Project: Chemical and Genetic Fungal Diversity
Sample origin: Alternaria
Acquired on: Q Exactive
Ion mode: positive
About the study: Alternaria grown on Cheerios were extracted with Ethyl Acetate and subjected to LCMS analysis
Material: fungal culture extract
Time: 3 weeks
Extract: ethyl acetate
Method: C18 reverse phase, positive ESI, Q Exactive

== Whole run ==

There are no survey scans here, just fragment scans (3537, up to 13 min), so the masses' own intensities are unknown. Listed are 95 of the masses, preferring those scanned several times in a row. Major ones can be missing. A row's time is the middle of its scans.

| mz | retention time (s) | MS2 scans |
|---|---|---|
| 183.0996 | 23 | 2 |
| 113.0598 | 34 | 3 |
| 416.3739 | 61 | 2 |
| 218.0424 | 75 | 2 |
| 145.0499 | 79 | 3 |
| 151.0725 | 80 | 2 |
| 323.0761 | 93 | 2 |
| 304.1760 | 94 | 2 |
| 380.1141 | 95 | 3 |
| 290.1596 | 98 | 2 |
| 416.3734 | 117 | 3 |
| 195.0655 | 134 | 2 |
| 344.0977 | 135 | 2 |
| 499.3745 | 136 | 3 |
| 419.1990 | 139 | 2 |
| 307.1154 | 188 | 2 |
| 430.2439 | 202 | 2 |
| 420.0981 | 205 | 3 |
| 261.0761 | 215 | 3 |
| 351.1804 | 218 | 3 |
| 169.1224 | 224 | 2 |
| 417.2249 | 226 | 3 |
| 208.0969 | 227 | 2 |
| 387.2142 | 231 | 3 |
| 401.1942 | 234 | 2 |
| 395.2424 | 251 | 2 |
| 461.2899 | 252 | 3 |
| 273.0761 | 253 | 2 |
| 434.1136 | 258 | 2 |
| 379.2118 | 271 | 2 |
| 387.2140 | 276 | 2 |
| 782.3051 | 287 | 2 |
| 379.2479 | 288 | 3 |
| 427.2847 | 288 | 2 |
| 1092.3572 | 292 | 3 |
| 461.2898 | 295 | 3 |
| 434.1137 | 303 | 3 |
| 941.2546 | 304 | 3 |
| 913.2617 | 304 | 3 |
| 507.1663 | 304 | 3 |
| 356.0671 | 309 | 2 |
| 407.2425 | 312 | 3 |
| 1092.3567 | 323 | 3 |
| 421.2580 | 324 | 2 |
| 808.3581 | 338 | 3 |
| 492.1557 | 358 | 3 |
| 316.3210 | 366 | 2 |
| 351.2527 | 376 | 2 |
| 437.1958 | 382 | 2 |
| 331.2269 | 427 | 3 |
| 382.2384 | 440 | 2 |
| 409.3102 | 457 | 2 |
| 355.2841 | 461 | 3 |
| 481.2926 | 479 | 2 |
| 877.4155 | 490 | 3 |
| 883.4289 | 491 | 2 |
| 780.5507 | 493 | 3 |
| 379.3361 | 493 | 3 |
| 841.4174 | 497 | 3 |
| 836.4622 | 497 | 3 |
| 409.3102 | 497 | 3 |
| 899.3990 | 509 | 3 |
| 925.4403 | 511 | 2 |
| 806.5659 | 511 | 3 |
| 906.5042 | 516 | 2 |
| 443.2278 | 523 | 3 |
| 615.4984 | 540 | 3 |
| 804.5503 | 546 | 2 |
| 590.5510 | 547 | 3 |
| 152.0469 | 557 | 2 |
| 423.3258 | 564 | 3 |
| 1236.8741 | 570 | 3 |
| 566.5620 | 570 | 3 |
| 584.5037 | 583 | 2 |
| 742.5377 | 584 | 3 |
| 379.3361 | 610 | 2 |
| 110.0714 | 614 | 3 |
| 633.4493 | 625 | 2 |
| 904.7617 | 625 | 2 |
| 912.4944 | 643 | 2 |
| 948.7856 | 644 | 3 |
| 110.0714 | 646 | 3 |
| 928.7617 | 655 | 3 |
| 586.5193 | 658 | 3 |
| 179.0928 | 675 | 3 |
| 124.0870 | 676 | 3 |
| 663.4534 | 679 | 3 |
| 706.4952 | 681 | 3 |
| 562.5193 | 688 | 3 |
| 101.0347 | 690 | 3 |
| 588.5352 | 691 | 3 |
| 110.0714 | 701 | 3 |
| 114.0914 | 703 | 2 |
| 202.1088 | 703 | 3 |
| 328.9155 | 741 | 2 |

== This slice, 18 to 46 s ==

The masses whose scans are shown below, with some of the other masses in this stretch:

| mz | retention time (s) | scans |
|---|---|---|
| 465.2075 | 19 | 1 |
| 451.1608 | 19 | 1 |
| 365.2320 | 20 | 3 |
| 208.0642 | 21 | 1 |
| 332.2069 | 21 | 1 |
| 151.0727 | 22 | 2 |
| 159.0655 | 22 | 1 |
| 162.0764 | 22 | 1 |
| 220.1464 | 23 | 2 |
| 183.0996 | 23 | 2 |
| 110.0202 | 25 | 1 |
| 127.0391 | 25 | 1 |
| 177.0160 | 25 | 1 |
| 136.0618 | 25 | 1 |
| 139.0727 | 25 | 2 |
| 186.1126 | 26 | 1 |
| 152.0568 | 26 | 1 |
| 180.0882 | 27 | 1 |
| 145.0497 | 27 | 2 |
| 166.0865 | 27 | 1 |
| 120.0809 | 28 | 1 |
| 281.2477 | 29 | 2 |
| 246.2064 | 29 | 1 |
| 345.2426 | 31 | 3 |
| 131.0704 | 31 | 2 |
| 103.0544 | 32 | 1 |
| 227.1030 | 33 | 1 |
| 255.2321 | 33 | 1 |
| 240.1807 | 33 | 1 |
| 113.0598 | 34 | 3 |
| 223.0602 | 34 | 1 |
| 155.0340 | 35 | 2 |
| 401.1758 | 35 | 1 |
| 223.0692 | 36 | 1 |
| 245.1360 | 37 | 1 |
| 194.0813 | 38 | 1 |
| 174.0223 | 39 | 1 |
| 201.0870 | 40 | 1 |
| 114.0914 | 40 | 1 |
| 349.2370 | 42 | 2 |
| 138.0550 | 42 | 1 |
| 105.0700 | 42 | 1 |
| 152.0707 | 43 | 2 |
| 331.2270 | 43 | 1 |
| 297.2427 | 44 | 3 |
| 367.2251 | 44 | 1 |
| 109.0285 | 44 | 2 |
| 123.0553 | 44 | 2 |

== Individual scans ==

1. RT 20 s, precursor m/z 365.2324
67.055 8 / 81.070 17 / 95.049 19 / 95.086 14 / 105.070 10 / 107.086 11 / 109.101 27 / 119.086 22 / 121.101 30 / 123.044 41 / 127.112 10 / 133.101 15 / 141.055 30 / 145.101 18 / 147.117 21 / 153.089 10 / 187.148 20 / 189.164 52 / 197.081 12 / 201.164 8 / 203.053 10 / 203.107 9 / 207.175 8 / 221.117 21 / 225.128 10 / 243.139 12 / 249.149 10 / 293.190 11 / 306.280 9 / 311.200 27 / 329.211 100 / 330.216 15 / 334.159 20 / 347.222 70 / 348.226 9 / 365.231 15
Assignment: Ion formula C21H33O5+; adduct and structure open. (p = 1.00).
Annotated peaks: 67.055 C5H7+ | 81.070 C6H9+ | 95.049 C6H7O+ | 95.086 C7H11+ | 105.070 C8H9+ | 107.086 C8H11+ | 109.101 C8H13+ | 119.086 C9H11+ | 121.101 C9H13+ | 123.044 C7H7O2+ | 127.112 C8H15O+ | 133.101 C10H13+ | 141.055 C7H9O3+ | 145.101 C11H13+ | 147.117 C11H15+ | 187.148 C14H19+ | 189.164 C14H21+ | 197.081 C10H13O4+ | 201.164 C15H21+ | 203.107 C13H15O2+ | 207.175 C14H23O+ | 221.117 C13H17O3+ | 249.149 C15H21O3+ | 293.190 C21H25O+ | 311.200 C21H27O2+ | 329.211 C21H29O3+ | 347.222 C21H31O4+ | 365.231 C21H33O5+ (precursor)

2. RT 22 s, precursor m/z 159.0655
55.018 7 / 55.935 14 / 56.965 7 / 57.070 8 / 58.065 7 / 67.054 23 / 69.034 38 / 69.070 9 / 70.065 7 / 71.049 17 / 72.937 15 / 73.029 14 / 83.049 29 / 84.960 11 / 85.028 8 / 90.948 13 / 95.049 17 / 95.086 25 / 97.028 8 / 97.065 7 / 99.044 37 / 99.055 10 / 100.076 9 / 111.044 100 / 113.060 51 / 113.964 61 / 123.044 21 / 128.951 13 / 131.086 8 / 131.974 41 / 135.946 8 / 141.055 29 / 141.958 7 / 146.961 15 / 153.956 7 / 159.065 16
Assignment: Ion formula C7H11O4+; adduct and structure open. (p = 1.00).
Annotated peaks: 55.018 C3H3O+ | 57.070 C4H9+ | 67.054 C5H7+ | 69.034 C4H5O+ | 69.070 C5H9+ | 71.049 C4H7O+ | 73.029 C3H5O2+ | 83.049 C5H7O+ | 85.028 C4H5O2+ | 95.049 C6H7O+ | 97.028 C5H5O2+ | 97.065 C6H9O+ | 99.044 C5H7O2+ | 111.044 C6H7O2+ | 113.060 C6H9O2+ | 123.044 C7H7O2+ | 141.055 C7H9O3+ | 159.065 C7H11O4+ (precursor)

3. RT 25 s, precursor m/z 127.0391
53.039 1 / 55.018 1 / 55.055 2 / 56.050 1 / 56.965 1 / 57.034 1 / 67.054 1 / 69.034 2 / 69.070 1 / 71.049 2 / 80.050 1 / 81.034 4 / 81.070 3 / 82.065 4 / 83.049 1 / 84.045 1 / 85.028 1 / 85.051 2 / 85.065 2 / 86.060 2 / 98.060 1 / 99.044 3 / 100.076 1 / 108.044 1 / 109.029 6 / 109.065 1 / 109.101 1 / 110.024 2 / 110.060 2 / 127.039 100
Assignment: Ion formula C6H7O3+; adduct and structure open. (p = 1.00).
Annotated peaks: 53.039 C4H5+ | 55.018 C3H3O+ | 55.055 C4H7+ | 57.034 C3H5O+ | 69.034 C4H5O+ | 71.049 C4H7O+ | 81.034 C5H5O+ | 83.049 C5H7O+ | 85.028 C4H5O2+ | 99.044 C5H7O2+ | 109.029 C6H5O2+ | 127.039 C6H7O3+ (precursor)

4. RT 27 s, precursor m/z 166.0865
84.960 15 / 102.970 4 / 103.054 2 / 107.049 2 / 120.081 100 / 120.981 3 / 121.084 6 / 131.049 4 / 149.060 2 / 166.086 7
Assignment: Ion formula C9H12NO2+; adduct and structure open. (p = 1.00).
Annotated peaks: 120.081 C8H10N+ | 166.086 C9H12NO2+ (precursor)

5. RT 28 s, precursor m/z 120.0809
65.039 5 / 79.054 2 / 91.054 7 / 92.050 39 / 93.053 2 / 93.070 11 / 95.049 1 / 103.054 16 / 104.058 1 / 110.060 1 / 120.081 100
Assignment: Ion formula C8H10N+; adduct and structure open. (p = 1.00).
Annotated peaks: 65.039 C5H5+ | 79.054 C6H7+ | 91.054 C7H7+ | 92.050 C6H6N+ | 93.070 C7H9+ | 103.054 C8H7+ | 120.081 C8H10N+ (precursor)

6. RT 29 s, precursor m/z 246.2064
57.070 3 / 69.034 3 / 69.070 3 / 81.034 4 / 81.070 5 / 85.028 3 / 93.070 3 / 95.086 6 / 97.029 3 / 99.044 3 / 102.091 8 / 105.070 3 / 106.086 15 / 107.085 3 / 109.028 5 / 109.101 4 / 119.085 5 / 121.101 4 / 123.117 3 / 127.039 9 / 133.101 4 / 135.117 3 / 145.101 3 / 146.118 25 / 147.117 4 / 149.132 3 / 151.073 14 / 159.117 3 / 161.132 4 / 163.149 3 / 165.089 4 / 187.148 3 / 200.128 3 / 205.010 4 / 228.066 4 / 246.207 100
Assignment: Ion formula C13H28NO3+; adduct and structure open. (p = 0.93).
Annotated peaks: 57.070 C4H9+ | 69.034 C4H5O+ | 69.070 C5H9+ | 81.034 C5H5O+ | 81.070 C6H9+ | 85.028 C4H5O2+ | 93.070 C7H9+ | 95.086 C7H11+ | 97.029 C5H5O2+ | 99.044 C5H7O2+ | 102.091 C5H12NO+ | 105.070 C8H9+ | 106.086 C4H12NO2+ | 107.085 C8H11+ | 109.101 C8H13+ | 119.085 C9H11+ | 121.101 C9H13+ | 123.117 C9H15+ | 133.101 C10H13+ | 135.117 C10H15+ | 146.118 C7H16NO2+ | 147.117 C11H15+ | 149.132 C11H17+ | 161.132 C12H17+ | 163.149 C12H19+ | 246.207 C13H28NO3+ (precursor)

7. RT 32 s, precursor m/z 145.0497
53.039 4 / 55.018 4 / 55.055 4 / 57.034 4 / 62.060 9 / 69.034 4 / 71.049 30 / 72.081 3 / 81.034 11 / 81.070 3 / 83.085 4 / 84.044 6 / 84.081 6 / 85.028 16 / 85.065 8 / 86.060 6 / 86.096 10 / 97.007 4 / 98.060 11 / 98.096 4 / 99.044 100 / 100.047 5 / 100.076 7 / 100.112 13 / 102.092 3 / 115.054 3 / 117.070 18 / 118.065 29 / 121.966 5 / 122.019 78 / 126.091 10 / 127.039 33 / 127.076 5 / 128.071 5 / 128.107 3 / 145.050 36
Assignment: Ion formula C6H9O4+; adduct and structure open. (p = 1.00).
Annotated peaks: 55.018 C3H3O+ | 55.055 C4H7+ | 57.034 C3H5O+ | 71.049 C4H7O+ | 81.034 C5H5O+ | 85.028 C4H5O2+ | 99.044 C5H7O2+ | 127.039 C6H7O3+ | 145.050 C6H9O4+ (precursor)

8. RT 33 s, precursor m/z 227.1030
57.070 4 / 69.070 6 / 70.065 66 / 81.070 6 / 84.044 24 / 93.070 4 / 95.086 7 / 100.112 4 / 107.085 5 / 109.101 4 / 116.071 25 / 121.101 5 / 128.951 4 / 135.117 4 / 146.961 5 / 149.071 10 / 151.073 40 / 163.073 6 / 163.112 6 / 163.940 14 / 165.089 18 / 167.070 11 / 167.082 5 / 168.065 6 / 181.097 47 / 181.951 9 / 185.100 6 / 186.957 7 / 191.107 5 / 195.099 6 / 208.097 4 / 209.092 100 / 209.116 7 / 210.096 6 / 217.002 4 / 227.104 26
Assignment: Ion C10H15N2O4+, likely [M+H]+ of C10H14N2O4; structure open. (p = 0.90). Likely class: Carboxylic acids and derivatives.
Structure candidates for C10H14N2O4 [M+H]+, most likely first: 0.10 PyroGlu-Pro, O=C1CCC(C(=O)N2CCCC2C(=O)O)N1 | 0.04 Cyclo(Pro-Glu), O=C(O)CCC1NC(=O)C2CCCN2C1=O | 0.86 something else
Annotated peaks: 57.070 C4H9+ | 69.070 C5H9+ | 70.065 C4H8N+ | 81.070 C6H9+ | 84.044 C4H6NO+ | 93.070 C7H9+ | 95.086 C7H11+ | 107.085 C8H11+ | 109.101 C8H13+ | 116.071 C5H10NO2+ | 121.101 C9H13+ | 149.071 C8H9N2O+ | 167.070 C9H11O3+ | 167.082 C8H11N2O2+ | 168.065 C8H10NO3+ | 181.097 C9H13N2O2+ | 209.092 C10H13N2O3+ | 227.104 C10H15N2O4+ (precursor)

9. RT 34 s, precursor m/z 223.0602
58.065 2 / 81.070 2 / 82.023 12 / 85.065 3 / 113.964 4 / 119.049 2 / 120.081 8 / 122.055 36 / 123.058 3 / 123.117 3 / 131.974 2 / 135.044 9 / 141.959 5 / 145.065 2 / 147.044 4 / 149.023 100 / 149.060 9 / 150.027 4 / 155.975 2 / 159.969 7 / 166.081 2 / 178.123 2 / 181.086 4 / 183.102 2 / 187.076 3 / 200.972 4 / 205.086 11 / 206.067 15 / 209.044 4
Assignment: Ion C11H11O5+, likely [M+H]+ of C11H10O5; structure open. (p = 0.90).
Annotated peaks: 135.044 C8H7O2+ | 147.044 C9H7O2+ | 149.023 C8H5O3+ | 149.060 C9H9O2+

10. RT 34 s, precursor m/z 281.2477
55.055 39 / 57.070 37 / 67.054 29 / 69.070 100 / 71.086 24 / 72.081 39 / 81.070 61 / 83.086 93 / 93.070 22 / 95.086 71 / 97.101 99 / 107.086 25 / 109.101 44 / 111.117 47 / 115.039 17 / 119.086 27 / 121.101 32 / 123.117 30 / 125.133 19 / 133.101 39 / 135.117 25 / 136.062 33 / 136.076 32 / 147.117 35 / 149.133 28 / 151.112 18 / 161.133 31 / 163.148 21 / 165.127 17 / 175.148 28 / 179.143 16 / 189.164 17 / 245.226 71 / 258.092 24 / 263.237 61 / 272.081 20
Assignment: Ion formula C18H33O2+; adduct and structure open. (p = 1.00).
Annotated peaks: 55.055 C4H7+ | 57.070 C4H9+ | 67.054 C5H7+ | 69.070 C5H9+ | 71.086 C5H11+ | 81.070 C6H9+ | 83.086 C6H11+ | 93.070 C7H9+ | 95.086 C7H11+ | 97.101 C7H13+ | 107.086 C8H11+ | 109.101 C8H13+ | 111.117 C8H15+ | 119.086 C9H11+ | 121.101 C9H13+ | 123.117 C9H15+ | 125.133 C9H17+ | 133.101 C10H13+ | 135.117 C10H15+ | 147.117 C11H15+ | 149.133 C11H17+ | 151.112 C10H15O+ | 163.148 C12H19+ | 165.127 C11H17O+ | 179.143 C12H19O+ | 245.226 C18H29+ | 263.237 C18H31O+

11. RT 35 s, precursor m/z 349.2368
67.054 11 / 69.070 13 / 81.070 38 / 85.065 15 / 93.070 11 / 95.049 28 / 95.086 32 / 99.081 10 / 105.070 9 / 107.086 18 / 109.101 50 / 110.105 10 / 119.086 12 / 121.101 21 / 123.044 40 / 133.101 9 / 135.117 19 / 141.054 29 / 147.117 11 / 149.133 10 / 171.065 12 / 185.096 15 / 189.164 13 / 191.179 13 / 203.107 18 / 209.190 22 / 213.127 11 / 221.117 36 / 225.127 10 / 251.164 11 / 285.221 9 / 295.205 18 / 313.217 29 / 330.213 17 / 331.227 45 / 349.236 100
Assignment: Ion formula C21H33O4+; adduct and structure open. (p = 1.00).
Annotated peaks: 67.054 C5H7+ | 69.070 C5H9+ | 81.070 C6H9+ | 85.065 C5H9O+ | 93.070 C7H9+ | 95.049 C6H7O+ | 95.086 C7H11+ | 99.081 C6H11O+ | 105.070 C8H9+ | 107.086 C8H11+ | 109.101 C8H13+ | 119.086 C9H11+ | 121.101 C9H13+ | 123.044 C7H7O2+ | 133.101 C10H13+ | 135.117 C10H15+ | 141.054 C7H9O3+ | 147.117 C11H15+ | 149.133 C11H17+ | 171.065 C8H11O4+ | 185.096 C13H13O+ | 189.164 C14H21+ | 191.179 C14H23+ | 203.107 C13H15O2+ | 209.190 C14H25O+ | 221.117 C13H17O3+ | 251.164 C15H23O3+ | 285.221 C20H29O+ | 295.205 C21H27O+ | 313.217 C21H29O2+ | 331.227 C21H31O3+ | 349.236 C21H33O4+ (precursor)

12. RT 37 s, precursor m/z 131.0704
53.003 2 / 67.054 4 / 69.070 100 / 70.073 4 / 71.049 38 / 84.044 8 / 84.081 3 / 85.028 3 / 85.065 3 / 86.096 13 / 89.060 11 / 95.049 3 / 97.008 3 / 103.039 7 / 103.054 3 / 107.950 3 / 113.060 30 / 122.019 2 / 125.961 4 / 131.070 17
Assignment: Mevalolactone, C6H10O3, [M+H]+, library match (level 2). SMILES CC1(O)CCOC(=O)C1. Compound class: Organoheterocyclic compounds / Lactones.
Annotated peaks: 53.003 C3HO+ | 67.054 C5H7+ | 69.070 C5H9+ | 71.049 C4H7O+ | 85.028 C4H5O2+ | 85.065 C5H9O+ | 89.060 C4H9O2+ | 95.049 C6H7O+ | 103.039 C4H7O3+ | 113.060 C6H9O2+ | 131.070 C6H11O3+ (precursor)

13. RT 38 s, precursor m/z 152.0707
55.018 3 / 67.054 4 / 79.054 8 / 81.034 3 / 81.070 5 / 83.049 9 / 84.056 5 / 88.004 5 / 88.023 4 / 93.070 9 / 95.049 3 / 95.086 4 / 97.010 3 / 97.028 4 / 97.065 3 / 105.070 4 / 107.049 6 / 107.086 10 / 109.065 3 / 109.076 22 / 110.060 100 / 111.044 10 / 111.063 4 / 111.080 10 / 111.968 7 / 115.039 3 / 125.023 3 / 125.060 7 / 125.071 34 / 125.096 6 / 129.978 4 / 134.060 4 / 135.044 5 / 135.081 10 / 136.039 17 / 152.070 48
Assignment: Ion formula C8H10NO2+; adduct and structure open. (p = 1.00).
Structure candidates for C8H9NO2 [M+H]+, most likely first: 0.19 Acetaminophen, CC(=O)Nc1ccc(O)cc1 | 0.05 1-(4-amino-2-hydroxyphenyl)ethanone, CC(=O)c1ccc(N)cc1O | 0.04 3-Acetamidophenol, CC(=O)Nc1cccc(O)c1 | 0.72 something else
Annotated peaks: 67.054 C5H7+ | 79.054 C6H7+ | 81.070 C6H9+ | 83.049 C5H7O+ | 93.070 C7H9+ | 107.049 C7H7O+ | 110.060 C6H8NO+ | 111.044 C6H7O2+ | 125.060 C7H9O2+ | 134.060 C8H8NO+ | 135.044 C8H7O2+ | 136.039 C7H6NO2+ | 152.070 C8H10NO2+ (precursor)

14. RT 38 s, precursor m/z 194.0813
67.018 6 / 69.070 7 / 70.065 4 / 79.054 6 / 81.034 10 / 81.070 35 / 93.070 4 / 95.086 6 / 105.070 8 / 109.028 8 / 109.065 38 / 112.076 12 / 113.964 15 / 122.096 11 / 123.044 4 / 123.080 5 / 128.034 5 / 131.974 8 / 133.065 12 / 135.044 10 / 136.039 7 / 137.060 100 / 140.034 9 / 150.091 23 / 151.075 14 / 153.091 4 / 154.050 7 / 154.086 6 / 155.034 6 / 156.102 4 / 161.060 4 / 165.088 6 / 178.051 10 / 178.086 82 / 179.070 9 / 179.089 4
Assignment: Ion formula C10H12NO3+; adduct and structure open. (p = 0.96).
Annotated peaks: 67.018 C4H3O+ | 69.070 C5H9+ | 70.065 C4H8N+ | 79.054 C6H7+ | 81.034 C5H5O+ | 81.070 C6H9+ | 93.070 C7H9+ | 95.086 C7H11+ | 105.070 C8H9+ | 109.028 C6H5O2+ | 109.065 C7H9O+ | 112.076 C6H10NO+ | 122.096 C8H12N+ | 123.044 C7H7O2+ | 123.080 C8H11O+ | 128.034 C5H6NO3+ | 133.065 C9H9O+ | 135.044 C8H7O2+ | 136.039 C7H6NO2+ | 137.060 C8H9O2+ | 140.034 C6H6NO3+ | 150.091 C9H12NO+ | 151.075 C9H11O2+ | 154.050 C7H8NO3+ | 178.051 C9H8NO3+

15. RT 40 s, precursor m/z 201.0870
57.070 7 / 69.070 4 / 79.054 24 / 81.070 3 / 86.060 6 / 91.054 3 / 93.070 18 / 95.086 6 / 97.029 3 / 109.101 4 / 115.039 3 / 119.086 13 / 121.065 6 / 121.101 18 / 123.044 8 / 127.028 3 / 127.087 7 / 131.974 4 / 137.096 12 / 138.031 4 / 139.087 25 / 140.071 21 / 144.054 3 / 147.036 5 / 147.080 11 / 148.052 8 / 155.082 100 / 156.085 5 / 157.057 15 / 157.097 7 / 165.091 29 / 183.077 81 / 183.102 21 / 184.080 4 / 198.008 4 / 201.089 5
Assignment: Ion C8H13N2O4+, likely [M+H]+ of C8H12N2O4; structure open. (p = 0.74).
Annotated peaks: 57.070 C4H9+ | 79.054 C6H7+ | 86.060 C4H8NO+ | 93.070 C7H9+ | 95.086 C7H11+ | 123.044 C7H7O2+ | 127.087 C6H11N2O+ | 139.087 C7H11N2O+ | 140.071 C7H10NO2+ | 155.082 C7H11N2O2+ | 157.097 C7H13N2O2+ | 183.077 C8H11N2O3+ | 201.089 C8H13N2O4+ (precursor)

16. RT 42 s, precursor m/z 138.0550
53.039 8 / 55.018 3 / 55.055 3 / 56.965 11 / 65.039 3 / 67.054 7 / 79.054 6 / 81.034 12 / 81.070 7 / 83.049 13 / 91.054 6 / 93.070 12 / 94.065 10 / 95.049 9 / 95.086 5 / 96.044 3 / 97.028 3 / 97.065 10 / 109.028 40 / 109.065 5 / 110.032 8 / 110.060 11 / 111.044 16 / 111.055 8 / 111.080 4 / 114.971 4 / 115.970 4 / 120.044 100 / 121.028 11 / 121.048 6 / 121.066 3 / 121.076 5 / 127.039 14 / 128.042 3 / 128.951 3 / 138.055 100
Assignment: Ion formula C7H8NO2+; adduct and structure open. (p = 1.00).
Annotated peaks: 53.039 C4H5+ | 67.054 C5H7+ | 79.054 C6H7+ | 81.034 C5H5O+ | 83.049 C5H7O+ | 94.065 C6H8N+ | 95.049 C6H7O+ | 109.028 C6H5O2+ | 110.060 C6H8NO+ | 111.044 C6H7O2+ | 120.044 C7H6NO+ | 121.028 C7H5O2+ | 138.055 C7H8NO2+ (precursor)

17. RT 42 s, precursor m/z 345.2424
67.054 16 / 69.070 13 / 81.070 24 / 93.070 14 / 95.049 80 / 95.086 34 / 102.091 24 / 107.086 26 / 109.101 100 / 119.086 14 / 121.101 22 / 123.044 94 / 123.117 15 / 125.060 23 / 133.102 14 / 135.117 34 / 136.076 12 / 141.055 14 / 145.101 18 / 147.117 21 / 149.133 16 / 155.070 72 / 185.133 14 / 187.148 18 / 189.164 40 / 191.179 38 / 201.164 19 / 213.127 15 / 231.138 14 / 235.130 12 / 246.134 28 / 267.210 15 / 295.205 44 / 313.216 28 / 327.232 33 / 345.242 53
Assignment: Ion formula C22H33O3+; adduct and structure open. (p = 1.00). Likely class: Prenol lipids.
Annotated peaks: 67.054 C5H7+ | 69.070 C5H9+ | 81.070 C6H9+ | 93.070 C7H9+ | 95.049 C6H7O+ | 95.086 C7H11+ | 107.086 C8H11+ | 109.101 C8H13+ | 119.086 C9H11+ | 121.101 C9H13+ | 123.044 C7H7O2+ | 123.117 C9H15+ | 125.060 C7H9O2+ | 133.102 C10H13+ | 135.117 C10H15+ | 141.055 C7H9O3+ | 145.101 C11H13+ | 147.117 C11H15+ | 149.133 C11H17+ | 155.070 C8H11O3+ | 185.133 C14H17+ | 187.148 C14H19+ | 189.164 C14H21+ | 191.179 C14H23+ | 201.164 C15H21+ | 213.127 C15H17O+ | 231.138 C15H19O2+ | 267.210 C20H27+ | 295.205 C21H27O+ | 313.216 C21H29O2+ | 327.232 C22H31O2+ | 345.242 C22H33O3+ (precursor)

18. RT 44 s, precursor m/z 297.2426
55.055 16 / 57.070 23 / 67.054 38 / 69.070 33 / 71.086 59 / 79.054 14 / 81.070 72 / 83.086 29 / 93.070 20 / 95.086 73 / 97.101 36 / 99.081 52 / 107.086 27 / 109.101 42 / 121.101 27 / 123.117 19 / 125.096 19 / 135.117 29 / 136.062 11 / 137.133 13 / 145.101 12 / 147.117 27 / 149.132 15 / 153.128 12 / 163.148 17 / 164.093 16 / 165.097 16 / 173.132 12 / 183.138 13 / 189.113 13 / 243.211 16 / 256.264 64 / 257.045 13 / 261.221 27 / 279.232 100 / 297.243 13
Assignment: Ion formula C18H33O3+; adduct and structure open. (p = 1.00).
Annotated peaks: 55.055 C4H7+ | 57.070 C4H9+ | 67.054 C5H7+ | 69.070 C5H9+ | 71.086 C5H11+ | 79.054 C6H7+ | 81.070 C6H9+ | 83.086 C6H11+ | 93.070 C7H9+ | 95.086 C7H11+ | 97.101 C7H13+ | 99.081 C6H11O+ | 107.086 C8H11+ | 109.101 C8H13+ | 121.101 C9H13+ | 123.117 C9H15+ | 125.096 C8H13O+ | 135.117 C10H15+ | 137.133 C10H17+ | 145.101 C11H13+ | 147.117 C11H15+ | 149.132 C11H17+ | 153.128 C10H17O+ | 163.148 C12H19+ | 183.138 C11H19O2+ | 243.211 C18H27+ | 261.221 C18H29O+ | 279.232 C18H31O2+ | 297.243 C18H33O3+ (precursor)

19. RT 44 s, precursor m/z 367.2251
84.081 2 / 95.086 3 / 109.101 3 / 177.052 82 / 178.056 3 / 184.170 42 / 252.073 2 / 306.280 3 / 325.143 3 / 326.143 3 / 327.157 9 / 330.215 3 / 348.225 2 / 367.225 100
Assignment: Ion formula C22H32NaO3+; adduct and structure open. This ion alone may not settle the call. (p = 0.98).
Annotated peaks: 109.101 C8H13+ | 177.052 C8H10NaO3+ | 367.225 C22H32NaO3+ (precursor)

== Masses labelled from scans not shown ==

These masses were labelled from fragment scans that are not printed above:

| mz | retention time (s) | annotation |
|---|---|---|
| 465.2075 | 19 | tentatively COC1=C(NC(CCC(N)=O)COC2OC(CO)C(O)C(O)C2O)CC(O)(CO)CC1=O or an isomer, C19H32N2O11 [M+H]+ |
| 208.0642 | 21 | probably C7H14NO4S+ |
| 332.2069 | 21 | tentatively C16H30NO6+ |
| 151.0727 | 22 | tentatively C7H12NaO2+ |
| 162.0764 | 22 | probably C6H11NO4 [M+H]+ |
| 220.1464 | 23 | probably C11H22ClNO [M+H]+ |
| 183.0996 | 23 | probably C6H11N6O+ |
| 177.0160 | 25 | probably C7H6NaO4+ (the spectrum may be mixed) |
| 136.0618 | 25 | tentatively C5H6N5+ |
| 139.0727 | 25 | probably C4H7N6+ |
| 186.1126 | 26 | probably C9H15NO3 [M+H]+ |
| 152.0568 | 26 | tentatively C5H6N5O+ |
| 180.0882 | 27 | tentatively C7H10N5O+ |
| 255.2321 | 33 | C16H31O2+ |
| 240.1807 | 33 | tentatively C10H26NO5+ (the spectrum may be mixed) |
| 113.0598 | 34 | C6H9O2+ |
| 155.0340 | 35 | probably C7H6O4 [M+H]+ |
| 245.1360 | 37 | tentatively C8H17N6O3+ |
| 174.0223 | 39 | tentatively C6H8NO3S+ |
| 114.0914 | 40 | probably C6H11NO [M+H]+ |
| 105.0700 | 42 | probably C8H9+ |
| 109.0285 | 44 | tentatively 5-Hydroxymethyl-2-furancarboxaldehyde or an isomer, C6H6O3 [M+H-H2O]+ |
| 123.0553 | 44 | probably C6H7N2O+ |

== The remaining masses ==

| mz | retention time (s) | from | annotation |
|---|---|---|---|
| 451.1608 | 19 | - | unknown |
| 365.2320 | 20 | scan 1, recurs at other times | C21H33O5+ (perhaps background, or a peak's tail) |
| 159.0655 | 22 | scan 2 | C7H11O4+ |
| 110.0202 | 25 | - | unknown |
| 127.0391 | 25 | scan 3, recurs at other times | C6H7O3+ (perhaps background, or a peak's tail) |
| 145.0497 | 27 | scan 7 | C6H9O4+ |
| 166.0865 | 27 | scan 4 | C9H12NO2+ |
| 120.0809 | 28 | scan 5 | C8H10N+ |
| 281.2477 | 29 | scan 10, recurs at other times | C18H33O2+ (perhaps background, or a peak's tail) |
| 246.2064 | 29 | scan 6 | C13H28NO3+ |
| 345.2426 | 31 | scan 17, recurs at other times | C22H33O3+ (perhaps background, or a peak's tail) |
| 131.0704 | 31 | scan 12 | putatively Mevalolactone, C6H10O3 [M+H]+ |
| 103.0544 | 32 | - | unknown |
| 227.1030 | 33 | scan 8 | probably C10H14N2O4 [M+H]+ |
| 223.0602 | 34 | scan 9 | probably C11H10O5 [M+H]+ |
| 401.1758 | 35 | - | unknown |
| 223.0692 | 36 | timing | probably [M+Na]+ of the molecule that gives 201.0870 (C8H12N2O4) |
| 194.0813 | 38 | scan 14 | C10H12NO3+ |
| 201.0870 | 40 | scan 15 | probably C8H12N2O4 [M+H]+ |
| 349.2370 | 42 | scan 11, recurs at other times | C21H33O4+ (perhaps background, or a peak's tail) |
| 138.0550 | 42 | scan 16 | C7H8NO2+ |
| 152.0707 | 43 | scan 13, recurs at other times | C8H10NO2+ (perhaps background, or a peak's tail) |
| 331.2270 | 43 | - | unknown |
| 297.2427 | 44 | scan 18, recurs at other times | C18H33O3+ (perhaps background, or a peak's tail) |
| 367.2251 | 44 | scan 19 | probably C22H32NaO3+ |

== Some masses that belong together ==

- At 40 s, 2 masses probably come from one molecule, C8H12N2O4: 201.0870 [M+H]+ and 223.0692 [M+Na]+.